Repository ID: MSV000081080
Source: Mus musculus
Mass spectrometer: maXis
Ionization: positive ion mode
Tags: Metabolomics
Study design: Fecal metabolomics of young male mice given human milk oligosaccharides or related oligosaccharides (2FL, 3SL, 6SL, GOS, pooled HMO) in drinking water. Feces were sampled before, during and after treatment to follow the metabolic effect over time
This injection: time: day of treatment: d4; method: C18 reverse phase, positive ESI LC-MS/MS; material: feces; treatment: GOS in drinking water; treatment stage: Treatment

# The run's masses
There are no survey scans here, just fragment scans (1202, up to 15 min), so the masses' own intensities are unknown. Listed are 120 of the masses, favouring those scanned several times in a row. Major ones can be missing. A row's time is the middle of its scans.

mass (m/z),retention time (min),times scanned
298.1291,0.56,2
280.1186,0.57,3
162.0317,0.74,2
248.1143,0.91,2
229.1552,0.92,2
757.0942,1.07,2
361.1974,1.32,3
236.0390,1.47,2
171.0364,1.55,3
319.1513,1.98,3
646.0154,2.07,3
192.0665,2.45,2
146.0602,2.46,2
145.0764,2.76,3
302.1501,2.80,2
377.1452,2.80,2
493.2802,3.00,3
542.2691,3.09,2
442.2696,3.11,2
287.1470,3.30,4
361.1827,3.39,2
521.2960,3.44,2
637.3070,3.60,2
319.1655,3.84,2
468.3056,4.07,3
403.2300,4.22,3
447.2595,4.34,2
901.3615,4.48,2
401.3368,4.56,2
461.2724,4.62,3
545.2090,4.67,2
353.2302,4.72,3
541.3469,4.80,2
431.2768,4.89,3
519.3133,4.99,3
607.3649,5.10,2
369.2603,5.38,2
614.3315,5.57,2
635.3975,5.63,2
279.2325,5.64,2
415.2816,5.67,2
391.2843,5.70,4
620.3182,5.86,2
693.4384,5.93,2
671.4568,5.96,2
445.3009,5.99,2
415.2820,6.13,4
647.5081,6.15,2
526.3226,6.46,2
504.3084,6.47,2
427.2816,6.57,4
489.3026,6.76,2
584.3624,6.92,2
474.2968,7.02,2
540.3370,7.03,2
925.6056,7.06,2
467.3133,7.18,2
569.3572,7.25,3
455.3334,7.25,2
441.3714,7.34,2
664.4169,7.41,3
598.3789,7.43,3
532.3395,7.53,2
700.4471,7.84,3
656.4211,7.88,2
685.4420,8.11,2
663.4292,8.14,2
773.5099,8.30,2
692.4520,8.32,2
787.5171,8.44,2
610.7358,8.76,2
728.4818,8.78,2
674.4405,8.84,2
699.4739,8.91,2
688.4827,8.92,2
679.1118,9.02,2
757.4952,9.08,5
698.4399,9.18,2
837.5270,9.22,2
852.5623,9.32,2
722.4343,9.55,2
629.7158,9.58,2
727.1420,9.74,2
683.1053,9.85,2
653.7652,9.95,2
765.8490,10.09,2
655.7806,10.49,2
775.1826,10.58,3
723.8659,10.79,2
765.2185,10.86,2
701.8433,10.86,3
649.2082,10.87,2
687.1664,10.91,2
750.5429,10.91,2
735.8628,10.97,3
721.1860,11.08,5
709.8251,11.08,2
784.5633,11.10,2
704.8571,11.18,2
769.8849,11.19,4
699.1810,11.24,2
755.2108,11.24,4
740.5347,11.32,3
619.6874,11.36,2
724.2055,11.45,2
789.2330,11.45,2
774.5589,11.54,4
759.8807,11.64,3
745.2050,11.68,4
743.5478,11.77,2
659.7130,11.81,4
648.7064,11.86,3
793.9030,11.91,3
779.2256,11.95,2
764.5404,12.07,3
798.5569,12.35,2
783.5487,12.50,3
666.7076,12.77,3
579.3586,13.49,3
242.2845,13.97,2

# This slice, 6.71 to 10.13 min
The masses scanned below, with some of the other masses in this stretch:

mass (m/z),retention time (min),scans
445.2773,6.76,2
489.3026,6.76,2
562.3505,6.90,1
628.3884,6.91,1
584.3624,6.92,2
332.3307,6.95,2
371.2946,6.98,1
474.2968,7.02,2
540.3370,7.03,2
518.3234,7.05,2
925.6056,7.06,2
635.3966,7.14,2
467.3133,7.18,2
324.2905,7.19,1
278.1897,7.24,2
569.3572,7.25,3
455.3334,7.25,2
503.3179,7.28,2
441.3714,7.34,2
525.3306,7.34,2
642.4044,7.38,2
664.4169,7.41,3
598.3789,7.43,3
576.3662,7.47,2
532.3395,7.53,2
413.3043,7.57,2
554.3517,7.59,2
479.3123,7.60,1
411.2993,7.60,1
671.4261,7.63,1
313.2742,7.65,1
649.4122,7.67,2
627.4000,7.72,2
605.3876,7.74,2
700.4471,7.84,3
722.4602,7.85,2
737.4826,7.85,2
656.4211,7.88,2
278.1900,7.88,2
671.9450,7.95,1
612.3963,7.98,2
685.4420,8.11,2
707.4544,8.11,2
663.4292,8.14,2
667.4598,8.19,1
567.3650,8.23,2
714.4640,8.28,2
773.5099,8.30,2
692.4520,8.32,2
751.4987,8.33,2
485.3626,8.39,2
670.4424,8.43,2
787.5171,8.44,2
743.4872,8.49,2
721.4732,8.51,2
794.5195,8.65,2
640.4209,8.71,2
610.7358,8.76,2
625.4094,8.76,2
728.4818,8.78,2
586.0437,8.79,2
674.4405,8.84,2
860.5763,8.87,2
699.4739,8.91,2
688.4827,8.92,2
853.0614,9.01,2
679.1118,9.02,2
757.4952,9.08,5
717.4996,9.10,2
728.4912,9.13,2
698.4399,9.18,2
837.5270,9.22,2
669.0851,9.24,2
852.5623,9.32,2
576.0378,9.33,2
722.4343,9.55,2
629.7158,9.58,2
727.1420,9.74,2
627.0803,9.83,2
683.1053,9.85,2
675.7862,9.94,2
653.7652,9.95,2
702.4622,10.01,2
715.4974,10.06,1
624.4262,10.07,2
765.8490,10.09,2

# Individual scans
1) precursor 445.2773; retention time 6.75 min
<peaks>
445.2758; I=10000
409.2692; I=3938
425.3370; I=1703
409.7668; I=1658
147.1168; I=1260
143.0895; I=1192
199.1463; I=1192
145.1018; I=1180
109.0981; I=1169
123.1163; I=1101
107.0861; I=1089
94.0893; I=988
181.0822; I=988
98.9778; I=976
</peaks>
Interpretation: Low-mass fragments fit 147.1168 C11H15+, 145.1018 C11H13+, 123.1163 C9H15+, 107.0861 C8H11+. No formula scored well. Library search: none.

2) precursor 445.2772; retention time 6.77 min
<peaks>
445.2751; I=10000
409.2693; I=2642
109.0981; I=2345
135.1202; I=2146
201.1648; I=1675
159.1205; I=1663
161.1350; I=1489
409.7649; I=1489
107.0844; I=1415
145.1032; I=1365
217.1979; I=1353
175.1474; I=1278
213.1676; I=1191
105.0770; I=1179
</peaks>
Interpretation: Tentative composition C27H41O3S+.

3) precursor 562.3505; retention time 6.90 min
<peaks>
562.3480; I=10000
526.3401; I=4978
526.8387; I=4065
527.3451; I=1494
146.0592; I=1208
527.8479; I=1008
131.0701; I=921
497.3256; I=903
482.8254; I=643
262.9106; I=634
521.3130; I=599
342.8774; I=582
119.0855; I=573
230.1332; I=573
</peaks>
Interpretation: Low-mass fragments fit 119.0855 C9H11+. No formula scored well. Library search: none.

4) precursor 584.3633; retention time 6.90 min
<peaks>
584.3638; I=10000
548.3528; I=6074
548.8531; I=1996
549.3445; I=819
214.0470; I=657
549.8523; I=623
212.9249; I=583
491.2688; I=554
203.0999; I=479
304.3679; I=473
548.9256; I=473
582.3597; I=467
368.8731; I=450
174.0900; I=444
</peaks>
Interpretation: No formula scored well. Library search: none.

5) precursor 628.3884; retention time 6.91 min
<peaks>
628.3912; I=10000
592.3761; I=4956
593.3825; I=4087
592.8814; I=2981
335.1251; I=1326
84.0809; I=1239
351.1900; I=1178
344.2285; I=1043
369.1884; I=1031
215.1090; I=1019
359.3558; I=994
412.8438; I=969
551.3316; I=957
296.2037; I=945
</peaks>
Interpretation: Low-mass fragments fit 84.0809 C5H10N+. Often a marker: 84.0809 (lysine or pipecolate immonium); isomers are possible. No formula scored well. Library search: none.

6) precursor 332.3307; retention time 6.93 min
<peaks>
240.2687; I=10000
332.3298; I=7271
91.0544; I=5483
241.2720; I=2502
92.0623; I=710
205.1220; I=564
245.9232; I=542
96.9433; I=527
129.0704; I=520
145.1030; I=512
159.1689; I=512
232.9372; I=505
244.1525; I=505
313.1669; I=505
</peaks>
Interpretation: [M]+ of C23H42N; a weak lead is Benzyl-dimethyl-tetradecylammonium, CCCCCCCCCCCCCC[N+](C)(C)Cc1ccccc1 or something close to it. Confidence 0.56.
Fragment ions:
- 91.0544 = C7H7+
- 240.2687 = C16H34N+ (C7H8 lost)
- 332.3298 = C23H42N+ precursor

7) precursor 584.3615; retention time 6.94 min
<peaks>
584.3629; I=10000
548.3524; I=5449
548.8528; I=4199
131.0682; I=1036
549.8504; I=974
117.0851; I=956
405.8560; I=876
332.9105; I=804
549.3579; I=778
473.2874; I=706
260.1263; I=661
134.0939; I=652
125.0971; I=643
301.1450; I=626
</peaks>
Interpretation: Low-mass fragments fit 125.0971 C8H13O+. No formula scored well. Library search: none.

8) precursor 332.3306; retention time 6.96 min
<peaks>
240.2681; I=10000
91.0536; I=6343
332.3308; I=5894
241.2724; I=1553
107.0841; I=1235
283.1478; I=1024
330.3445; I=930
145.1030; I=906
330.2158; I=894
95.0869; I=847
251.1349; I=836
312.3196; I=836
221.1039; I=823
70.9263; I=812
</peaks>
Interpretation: [M]+ of C23H42N; a weak lead is Benzyl-dimethyl-tetradecylammonium, CCCCCCCCCCCCCC[N+](C)(C)Cc1ccccc1 or something close to it. Confidence 0.56.
Fragment ions:
- 91.0536 = C7H7+
- 240.2681 = C16H34N+ (C7H8 lost)
- 332.3308 = C23H42N+ precursor

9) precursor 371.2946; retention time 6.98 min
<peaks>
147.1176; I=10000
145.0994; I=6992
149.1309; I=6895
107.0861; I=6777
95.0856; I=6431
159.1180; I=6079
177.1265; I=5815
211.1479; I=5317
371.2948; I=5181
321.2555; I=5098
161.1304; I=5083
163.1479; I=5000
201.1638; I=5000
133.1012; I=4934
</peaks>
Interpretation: Likely Methyl Deoxycholate, COC(=O)CCC(C)C1CCC2C3CCC4CC(O)CCC4(C)C3CC(O)C12C or a close isomer (C25H42O4, [M+H-2H2O]+). Confidence 0.80. Likely class: Steroids and steroid derivatives.
Fragment ions:
- 95.0856 = C7H11+
- 107.0861 = C8H11+
- 133.1012 = C10H13+
- 147.1176 = C11H15+
- 163.1479 = C12H19+
- 177.1265 = C12H17O+
- 201.1638 = C15H21+
- 211.1479 = C16H19+
- 321.2555 = C24H33+
- 371.2948 = C25H39O2+ precursor
Candidates, with the chance of each:
- Methyl Deoxycholate, COC(=O)CCC(C)C1CCC2C3CCC4CC(O)CCC4(C)C3CC(O)C12C as [M+H-2H2O]+ 0.39
- COC(=O)CCC(C)C1CCC2C3C(O)CC4CC(O)CCC4(C)C3CCC12C as [M+H-2H2O]+ 0.06
- COC(=O)CCC(C)C1CCC2C3CCC4C=CCCC4(C)C3CC(O)C12C as [M+H-H2O]+ 0.05
- COC(=O)CCC(C)C1CCC2C3CCC4CC(O)CCC4(C)C3C(O)CC12C as [M+H-2H2O]+ 0.05
- CC(CCC(=O)O)C1(C)CCC2C3C(O)CC4CC(O)CCC4(C)C3CCC21C as [M+H-2H2O]+ 0.03
- not listed 0.42

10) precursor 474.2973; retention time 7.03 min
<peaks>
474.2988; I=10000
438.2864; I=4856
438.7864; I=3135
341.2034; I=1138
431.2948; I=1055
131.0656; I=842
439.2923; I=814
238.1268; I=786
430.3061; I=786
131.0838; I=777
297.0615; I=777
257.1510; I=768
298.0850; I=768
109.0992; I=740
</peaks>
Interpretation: Precursor loses CO2 to 430.3061. No formula scored well. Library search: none.

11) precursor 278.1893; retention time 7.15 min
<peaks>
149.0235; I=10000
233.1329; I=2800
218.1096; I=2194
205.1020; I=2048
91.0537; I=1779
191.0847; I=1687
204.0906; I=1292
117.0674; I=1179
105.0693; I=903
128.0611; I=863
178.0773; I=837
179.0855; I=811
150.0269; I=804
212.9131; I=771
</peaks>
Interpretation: Ion formula C20H24N+; adduct and structure open. Much of the strong signal is not assigned to this ion.

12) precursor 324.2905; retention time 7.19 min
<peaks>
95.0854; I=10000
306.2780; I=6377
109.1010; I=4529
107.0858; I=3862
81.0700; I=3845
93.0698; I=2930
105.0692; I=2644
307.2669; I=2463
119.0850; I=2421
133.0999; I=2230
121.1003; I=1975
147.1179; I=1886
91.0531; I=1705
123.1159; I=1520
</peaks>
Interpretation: C20H38NO2+; most likely C20H37NO2 as [M+H]+. No structure assigned. Confidence 0.95.
Fragment ions:
- 81.0700 = C6H9+
- 91.0531 = C7H7+
- 93.0698 = C7H9+
- 95.0854 = C7H11+
- 105.0692 = C8H9+
- 107.0858 = C8H11+
- 109.1010 = C8H13+
- 119.0850 = C9H11+
- 121.1003 = C9H13+
- 123.1159 = C9H15+
- 306.2780 = C20H36NO+ (H2O lost)

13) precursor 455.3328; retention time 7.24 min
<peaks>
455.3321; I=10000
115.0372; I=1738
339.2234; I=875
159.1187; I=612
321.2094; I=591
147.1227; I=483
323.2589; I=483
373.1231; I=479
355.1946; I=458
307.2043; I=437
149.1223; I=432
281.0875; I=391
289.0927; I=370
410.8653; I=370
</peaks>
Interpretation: Tentative composition C24H48NaO6+. This scan alone may not settle the call.

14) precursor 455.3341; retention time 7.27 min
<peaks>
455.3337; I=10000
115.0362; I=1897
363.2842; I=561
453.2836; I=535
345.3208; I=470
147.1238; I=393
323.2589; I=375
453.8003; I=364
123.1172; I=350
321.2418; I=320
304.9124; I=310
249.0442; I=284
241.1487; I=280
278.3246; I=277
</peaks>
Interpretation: Tentative composition C24H48NaO6+.

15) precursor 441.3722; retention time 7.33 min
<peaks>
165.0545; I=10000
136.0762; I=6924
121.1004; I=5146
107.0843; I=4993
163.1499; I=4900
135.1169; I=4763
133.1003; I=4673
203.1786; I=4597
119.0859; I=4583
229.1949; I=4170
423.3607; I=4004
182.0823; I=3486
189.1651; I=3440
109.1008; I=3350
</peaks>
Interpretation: Ion formula C30H49O2+; adduct and structure open.

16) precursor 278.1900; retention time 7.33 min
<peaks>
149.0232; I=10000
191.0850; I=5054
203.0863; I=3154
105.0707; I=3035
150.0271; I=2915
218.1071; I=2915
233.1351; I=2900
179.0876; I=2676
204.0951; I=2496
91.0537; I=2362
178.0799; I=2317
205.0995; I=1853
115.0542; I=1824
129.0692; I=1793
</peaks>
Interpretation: Ion formula C20H24N+; adduct and structure open. Much of the strong signal is not assigned to this ion.

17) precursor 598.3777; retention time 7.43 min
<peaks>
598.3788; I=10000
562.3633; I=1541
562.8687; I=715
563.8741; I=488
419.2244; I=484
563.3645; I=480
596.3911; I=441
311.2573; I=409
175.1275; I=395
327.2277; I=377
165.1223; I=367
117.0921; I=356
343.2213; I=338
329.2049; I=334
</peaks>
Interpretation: Low-mass fragments fit 165.1223 C6H17N2O3+. No formula scored well. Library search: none.

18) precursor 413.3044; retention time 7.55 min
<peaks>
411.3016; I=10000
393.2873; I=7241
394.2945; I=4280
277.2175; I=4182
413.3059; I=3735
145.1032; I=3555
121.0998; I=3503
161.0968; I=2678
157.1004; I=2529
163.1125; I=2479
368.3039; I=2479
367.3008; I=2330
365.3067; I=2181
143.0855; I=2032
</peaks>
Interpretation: Ion formula C27H41O3+; adduct and structure open. Much of the strong signal is not assigned to this ion.

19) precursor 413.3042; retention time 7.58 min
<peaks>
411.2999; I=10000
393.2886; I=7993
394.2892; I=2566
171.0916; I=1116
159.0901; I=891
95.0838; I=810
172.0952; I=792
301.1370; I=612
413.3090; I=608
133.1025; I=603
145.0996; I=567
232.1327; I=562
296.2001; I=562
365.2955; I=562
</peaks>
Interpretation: Tentative composition C27H41O3+. Much of the strong signal is not assigned to this ion.

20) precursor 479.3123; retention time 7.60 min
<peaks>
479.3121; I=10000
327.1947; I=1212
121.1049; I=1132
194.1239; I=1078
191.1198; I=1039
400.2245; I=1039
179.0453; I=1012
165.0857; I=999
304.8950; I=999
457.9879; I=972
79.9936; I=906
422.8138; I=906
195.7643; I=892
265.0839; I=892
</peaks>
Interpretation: Tentative composition C29H44NaO4+. This scan alone may not settle the call.

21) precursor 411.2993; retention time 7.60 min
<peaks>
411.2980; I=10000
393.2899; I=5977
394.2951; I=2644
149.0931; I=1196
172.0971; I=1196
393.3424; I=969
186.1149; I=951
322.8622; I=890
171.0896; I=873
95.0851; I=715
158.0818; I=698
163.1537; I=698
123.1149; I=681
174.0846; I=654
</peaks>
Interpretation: C26H39N2O2+; most likely C26H38N2O2 as [M+H]+. No structure assigned. This scan alone may not settle the call. Confidence 0.82.
Fragment ions:
- 95.0851 = C7H11+
- 186.1149 = C12H14N2+•
- 393.2899 = C26H37N2O+ (H2O lost)
- 411.2980 = C26H39N2O2+ precursor

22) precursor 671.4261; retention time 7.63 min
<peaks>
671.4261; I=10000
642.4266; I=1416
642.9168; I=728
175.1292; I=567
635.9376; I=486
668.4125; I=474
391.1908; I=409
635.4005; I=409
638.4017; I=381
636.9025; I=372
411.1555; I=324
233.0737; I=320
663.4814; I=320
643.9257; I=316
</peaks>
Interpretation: No formula scored well. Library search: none.

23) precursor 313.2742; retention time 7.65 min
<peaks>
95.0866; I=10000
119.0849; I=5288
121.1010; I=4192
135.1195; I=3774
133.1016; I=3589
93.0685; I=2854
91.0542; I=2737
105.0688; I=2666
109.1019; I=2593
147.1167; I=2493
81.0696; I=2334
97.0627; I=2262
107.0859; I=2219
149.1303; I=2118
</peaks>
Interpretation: Tentative composition C19H37O3+. Confidence 0.83.
Fragment ions:
- 81.0696 = C6H9+
- 91.0542 = C7H7+
- 95.0866 = C7H11+
- 105.0688 = C8H9+
- 107.0859 = C8H11+
- 109.1019 = C8H13+
- 119.0849 = C9H11+
- 121.1010 = C9H13+
- 133.1016 = C10H13+
- 147.1167 = C11H15+

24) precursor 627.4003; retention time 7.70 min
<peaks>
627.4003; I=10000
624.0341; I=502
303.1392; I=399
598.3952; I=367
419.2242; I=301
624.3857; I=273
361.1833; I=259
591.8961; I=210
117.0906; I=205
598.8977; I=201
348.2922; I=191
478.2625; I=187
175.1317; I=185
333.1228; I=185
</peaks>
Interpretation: No formula scored well. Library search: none.

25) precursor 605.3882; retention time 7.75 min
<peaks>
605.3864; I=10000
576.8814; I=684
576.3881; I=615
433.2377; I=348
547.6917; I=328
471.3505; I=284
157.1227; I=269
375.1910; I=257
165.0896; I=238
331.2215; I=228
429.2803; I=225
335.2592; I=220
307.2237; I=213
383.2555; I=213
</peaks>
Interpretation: Low-mass fragments fit 157.1227 C9H17O2+. No formula scored well. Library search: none.

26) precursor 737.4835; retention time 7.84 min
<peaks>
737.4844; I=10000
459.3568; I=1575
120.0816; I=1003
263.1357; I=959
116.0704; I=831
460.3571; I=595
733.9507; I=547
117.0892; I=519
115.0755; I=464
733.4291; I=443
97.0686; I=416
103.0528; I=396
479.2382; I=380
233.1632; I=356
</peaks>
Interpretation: Low-mass fragments fit 120.0816 C8H10N+, 116.0704 C5H10NO2+. Often a marker: 120.0816 (phenylalanine immonium); isomers are possible. No formula scored well. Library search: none.

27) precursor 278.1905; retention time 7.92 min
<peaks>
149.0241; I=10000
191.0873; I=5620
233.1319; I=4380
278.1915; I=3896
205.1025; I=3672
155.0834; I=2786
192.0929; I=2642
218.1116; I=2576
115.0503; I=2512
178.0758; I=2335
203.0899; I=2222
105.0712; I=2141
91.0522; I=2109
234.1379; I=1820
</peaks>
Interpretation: Ion formula C20H24N+; adduct and structure open. This scan alone may not settle the call. Much of the strong signal is not assigned to this ion.

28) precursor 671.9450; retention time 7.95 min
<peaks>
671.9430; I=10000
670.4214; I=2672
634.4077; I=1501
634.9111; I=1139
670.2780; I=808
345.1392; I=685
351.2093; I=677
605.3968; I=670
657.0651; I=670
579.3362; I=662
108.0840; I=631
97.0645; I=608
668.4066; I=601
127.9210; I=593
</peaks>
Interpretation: No formula scored well. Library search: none.

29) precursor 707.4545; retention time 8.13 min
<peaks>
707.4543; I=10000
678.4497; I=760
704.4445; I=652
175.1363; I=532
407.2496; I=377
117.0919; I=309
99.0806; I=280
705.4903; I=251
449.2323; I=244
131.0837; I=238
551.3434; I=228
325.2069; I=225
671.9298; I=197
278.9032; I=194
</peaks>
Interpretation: Low-mass fragments fit 117.0919 C6H13O2+. No formula scored well. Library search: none.

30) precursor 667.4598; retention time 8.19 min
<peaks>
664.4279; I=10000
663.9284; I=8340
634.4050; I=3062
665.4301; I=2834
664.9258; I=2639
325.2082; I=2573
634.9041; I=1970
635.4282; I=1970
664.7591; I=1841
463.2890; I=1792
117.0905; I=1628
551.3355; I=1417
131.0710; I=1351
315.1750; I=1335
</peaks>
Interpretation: Low-mass fragments fit 131.0710 C6H11O3+. No formula scored well. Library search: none.

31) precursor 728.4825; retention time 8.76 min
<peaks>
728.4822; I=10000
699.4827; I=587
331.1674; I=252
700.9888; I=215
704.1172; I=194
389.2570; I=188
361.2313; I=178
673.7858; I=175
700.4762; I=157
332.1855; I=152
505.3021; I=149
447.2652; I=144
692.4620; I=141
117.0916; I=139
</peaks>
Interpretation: Precursor loses 2 H2O to 692.4620. Low-mass fragments fit 117.0916 C6H13O2+. No formula scored well. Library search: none.

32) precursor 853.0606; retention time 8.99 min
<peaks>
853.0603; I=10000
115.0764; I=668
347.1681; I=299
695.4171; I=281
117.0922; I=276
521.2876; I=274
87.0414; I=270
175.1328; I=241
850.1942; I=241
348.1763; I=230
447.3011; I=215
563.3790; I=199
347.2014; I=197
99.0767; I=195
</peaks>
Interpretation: No formula scored well. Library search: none.

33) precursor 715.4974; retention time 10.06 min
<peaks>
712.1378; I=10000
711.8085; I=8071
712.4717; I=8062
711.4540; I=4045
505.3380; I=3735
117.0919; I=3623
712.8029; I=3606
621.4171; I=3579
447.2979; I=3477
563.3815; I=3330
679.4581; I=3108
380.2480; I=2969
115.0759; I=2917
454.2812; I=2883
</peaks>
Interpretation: Low-mass fragments fit 117.0919 C6H13O2+, 115.0759 C6H11O2+. No formula scored well. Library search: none.

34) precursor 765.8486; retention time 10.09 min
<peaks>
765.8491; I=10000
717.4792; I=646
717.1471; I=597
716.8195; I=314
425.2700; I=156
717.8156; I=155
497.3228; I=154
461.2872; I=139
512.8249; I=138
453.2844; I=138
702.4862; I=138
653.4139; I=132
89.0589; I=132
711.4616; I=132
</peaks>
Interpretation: Low-mass fragments fit 89.0589 C4H9O2+. Often a marker: 89.0589 (polyethylene glycol unit); isomers are possible. No formula scored well. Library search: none.

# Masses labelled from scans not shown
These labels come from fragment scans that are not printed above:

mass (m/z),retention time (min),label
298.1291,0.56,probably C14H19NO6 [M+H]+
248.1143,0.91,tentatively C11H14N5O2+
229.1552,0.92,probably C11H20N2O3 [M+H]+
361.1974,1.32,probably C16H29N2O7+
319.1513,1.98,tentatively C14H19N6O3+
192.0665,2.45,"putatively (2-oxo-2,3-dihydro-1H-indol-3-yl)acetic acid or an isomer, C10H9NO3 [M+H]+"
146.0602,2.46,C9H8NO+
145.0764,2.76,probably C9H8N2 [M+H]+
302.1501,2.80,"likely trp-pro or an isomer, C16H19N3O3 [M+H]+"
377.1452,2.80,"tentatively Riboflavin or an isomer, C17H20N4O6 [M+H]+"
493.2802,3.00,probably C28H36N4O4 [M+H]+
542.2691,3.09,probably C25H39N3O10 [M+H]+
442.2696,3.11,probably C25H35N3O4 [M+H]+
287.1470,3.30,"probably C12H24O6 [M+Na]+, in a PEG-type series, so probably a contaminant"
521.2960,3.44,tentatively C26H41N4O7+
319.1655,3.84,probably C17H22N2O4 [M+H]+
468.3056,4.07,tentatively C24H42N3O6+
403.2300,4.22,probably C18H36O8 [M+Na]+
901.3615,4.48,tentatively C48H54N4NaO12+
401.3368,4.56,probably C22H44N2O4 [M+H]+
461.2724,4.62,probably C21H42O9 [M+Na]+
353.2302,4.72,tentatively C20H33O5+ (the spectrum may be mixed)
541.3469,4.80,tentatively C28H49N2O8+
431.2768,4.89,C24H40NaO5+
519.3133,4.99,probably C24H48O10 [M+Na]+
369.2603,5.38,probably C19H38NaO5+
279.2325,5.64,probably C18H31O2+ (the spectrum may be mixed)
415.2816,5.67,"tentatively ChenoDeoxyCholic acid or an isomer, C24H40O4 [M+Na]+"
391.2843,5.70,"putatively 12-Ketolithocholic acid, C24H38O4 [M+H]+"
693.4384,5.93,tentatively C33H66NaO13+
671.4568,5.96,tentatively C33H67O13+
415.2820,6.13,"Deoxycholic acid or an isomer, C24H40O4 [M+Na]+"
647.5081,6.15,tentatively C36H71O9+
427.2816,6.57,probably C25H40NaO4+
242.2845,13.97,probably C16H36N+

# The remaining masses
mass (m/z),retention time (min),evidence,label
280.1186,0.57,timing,probably [M+H-H2O]+ of the molecule that gives 298.1291 (C14H19NO6)
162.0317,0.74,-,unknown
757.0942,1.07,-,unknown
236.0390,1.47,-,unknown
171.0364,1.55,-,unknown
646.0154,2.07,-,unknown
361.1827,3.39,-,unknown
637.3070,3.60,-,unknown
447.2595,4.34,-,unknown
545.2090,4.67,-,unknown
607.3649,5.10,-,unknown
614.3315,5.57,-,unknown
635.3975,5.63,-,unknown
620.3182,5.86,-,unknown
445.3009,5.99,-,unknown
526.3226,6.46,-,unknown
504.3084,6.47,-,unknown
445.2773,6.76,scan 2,tentatively C27H41O3S+
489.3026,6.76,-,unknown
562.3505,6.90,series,"likely an ethoxylated polymer, one of a series 44.026 Da apart in neutral mass"
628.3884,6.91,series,"likely an ethoxylated polymer, one of a series 44.026 Da apart in neutral mass"
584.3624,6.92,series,"likely an ethoxylated polymer, one of a series 44.026 Da apart in neutral mass"
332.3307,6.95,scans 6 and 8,"tentatively Benzyl-dimethyl-tetradecylammonium or an isomer, C23H42N [M]+, usually a lab contaminant"
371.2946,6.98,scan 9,"likely Methyl Deoxycholate or an isomer, C25H42O4 [M+H-2H2O]+"
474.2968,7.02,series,"likely an ethoxylated polymer, one of a series 44.026 Da apart in neutral mass"
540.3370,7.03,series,"likely an ethoxylated polymer, one of a series 44.026 Da apart in neutral mass"
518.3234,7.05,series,"likely an ethoxylated polymer, one of a series 44.026 Da apart in neutral mass"
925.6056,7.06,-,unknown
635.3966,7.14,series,"likely an ethoxylated polymer, one of a series 44.026 Da apart in neutral mass"
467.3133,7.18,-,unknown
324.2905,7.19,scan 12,probably C20H37NO2 [M+H]+
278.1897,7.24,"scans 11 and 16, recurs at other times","probably C20H24N+ (the spectrum may be mixed) (perhaps background, or a peak's tail)"
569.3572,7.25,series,"likely an ethoxylated polymer, one of a series 44.026 Da apart in neutral mass"
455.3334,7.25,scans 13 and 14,tentatively C24H48NaO6+
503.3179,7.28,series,"likely an ethoxylated polymer, one of a series 44.026 Da apart in neutral mass"
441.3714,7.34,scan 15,probably C30H49O2+
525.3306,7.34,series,"likely an ethoxylated polymer, one of a series 44.026 Da apart in neutral mass"
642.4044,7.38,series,"likely an ethoxylated polymer, one of a series 44.026 Da apart in neutral mass"
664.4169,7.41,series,"likely an ethoxylated polymer, one of a series 44.026 Da apart in neutral mass"
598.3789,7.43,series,"likely an ethoxylated polymer, one of a series 44.026 Da apart in neutral mass"
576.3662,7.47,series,"likely an ethoxylated polymer, one of a series 44.026 Da apart in neutral mass"
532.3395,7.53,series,"likely an ethoxylated polymer, one of a series 44.026 Da apart in neutral mass"
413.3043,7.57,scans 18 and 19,probably C27H41O3+ (the spectrum may be mixed)
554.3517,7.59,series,"likely an ethoxylated polymer, one of a series 44.026 Da apart in neutral mass"
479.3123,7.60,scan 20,tentatively C29H44NaO4+
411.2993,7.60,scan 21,probably C26H38N2O2 [M+H]+
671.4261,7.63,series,"likely an ethoxylated polymer, one of a series 44.026 Da apart in neutral mass"
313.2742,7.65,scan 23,tentatively C19H37O3+
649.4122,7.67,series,"likely an ethoxylated polymer, one of a series 44.026 Da apart in neutral mass"
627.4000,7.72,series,"likely an ethoxylated polymer, one of a series 44.026 Da apart in neutral mass"
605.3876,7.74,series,"likely an ethoxylated polymer, one of a series 44.026 Da apart in neutral mass"
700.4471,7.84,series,"likely an ethoxylated polymer, one of a series 44.026 Da apart in neutral mass"
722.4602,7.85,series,"likely an ethoxylated polymer, one of a series 44.026 Da apart in neutral mass"
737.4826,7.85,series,"likely an ethoxylated polymer, one of a series 44.026 Da apart in neutral mass"
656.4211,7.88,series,"likely an ethoxylated polymer, one of a series 44.026 Da apart in neutral mass"
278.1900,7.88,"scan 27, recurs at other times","probably C20H24N+ (the spectrum may be mixed) (perhaps background, or a peak's tail)"
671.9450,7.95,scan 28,unknown
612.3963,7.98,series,"likely an ethoxylated polymer, one of a series 44.026 Da apart in neutral mass"
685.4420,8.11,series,"likely an ethoxylated polymer, one of a series 44.026 Da apart in neutral mass"
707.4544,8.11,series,"likely an ethoxylated polymer, one of a series 44.026 Da apart in neutral mass"
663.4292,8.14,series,"likely an ethoxylated polymer, one of a series 44.026 Da apart in neutral mass"
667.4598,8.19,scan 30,unknown
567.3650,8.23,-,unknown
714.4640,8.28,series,"likely an ethoxylated polymer, one of a series 44.026 Da apart in neutral mass"
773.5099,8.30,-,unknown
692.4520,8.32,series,"likely an ethoxylated polymer, one of a series 44.026 Da apart in neutral mass"
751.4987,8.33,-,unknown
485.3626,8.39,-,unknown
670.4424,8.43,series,"likely an ethoxylated polymer, one of a series 44.026 Da apart in neutral mass"
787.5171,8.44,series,"likely an ethoxylated polymer, one of a series 44.026 Da apart in neutral mass"
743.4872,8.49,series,"likely an ethoxylated polymer, one of a series 44.026 Da apart in neutral mass"
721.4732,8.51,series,"likely an ethoxylated polymer, one of a series 44.026 Da apart in neutral mass"
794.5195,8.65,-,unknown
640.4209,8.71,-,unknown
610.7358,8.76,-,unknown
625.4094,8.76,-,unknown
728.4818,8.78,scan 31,unknown
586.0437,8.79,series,"likely an ethoxylated polymer, one of a series 44.026 Da apart in neutral mass"
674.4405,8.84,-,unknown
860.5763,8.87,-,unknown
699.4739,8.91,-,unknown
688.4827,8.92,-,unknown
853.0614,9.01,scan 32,unknown
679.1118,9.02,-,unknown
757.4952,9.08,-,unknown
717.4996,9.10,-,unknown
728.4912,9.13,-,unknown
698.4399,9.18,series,"likely an ethoxylated polymer, one of a series 44.026 Da apart in neutral mass"
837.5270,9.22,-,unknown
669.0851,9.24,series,"likely an ethoxylated polymer, one of a series 44.026 Da apart in neutral mass"
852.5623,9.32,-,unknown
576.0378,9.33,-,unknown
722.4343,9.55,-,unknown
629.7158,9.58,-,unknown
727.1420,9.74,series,"likely an ethoxylated polymer, one of a series 44.026 Da apart in neutral mass"
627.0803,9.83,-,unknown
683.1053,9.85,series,"likely an ethoxylated polymer, one of a series 44.026 Da apart in neutral mass"
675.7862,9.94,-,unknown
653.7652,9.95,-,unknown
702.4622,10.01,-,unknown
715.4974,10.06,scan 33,unknown
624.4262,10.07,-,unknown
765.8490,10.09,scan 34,unknown
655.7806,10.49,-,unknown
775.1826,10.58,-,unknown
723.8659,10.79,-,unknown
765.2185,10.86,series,"likely an ethoxylated polymer, one of a series 44.026 Da apart in neutral mass"
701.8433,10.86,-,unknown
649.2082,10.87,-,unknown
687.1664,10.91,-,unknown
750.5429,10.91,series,"likely an ethoxylated polymer, one of a series 44.026 Da apart in neutral mass"
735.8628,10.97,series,"likely an ethoxylated polymer, one of a series 44.026 Da apart in neutral mass"
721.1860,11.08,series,"likely an ethoxylated polymer, one of a series 44.026 Da apart in neutral mass"
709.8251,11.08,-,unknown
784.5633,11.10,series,"likely an ethoxylated polymer, one of a series 44.026 Da apart in neutral mass"
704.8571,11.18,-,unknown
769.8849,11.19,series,"likely an ethoxylated polymer, one of a series 44.026 Da apart in neutral mass"
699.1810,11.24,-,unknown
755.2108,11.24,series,"likely an ethoxylated polymer, one of a series 44.026 Da apart in neutral mass"
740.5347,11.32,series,"likely an ethoxylated polymer, one of a series 44.026 Da apart in neutral mass"
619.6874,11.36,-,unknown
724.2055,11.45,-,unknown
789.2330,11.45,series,"likely an ethoxylated polymer, one of a series 44.026 Da apart in neutral mass"
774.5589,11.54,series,"likely an ethoxylated polymer, one of a series 44.026 Da apart in neutral mass"
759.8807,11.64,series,"likely an ethoxylated polymer, one of a series 44.026 Da apart in neutral mass"
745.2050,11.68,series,"likely an ethoxylated polymer, one of a series 44.026 Da apart in neutral mass"
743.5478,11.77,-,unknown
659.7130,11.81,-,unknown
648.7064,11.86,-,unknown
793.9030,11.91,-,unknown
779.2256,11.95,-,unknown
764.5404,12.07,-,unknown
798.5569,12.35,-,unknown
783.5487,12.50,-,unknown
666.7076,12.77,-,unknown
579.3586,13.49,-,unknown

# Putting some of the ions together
- At 0.56 min, 2 masses probably come from one molecule, C14H19NO6: 298.1291 [M+H]+ and 280.1186 [M+H-H2O]+.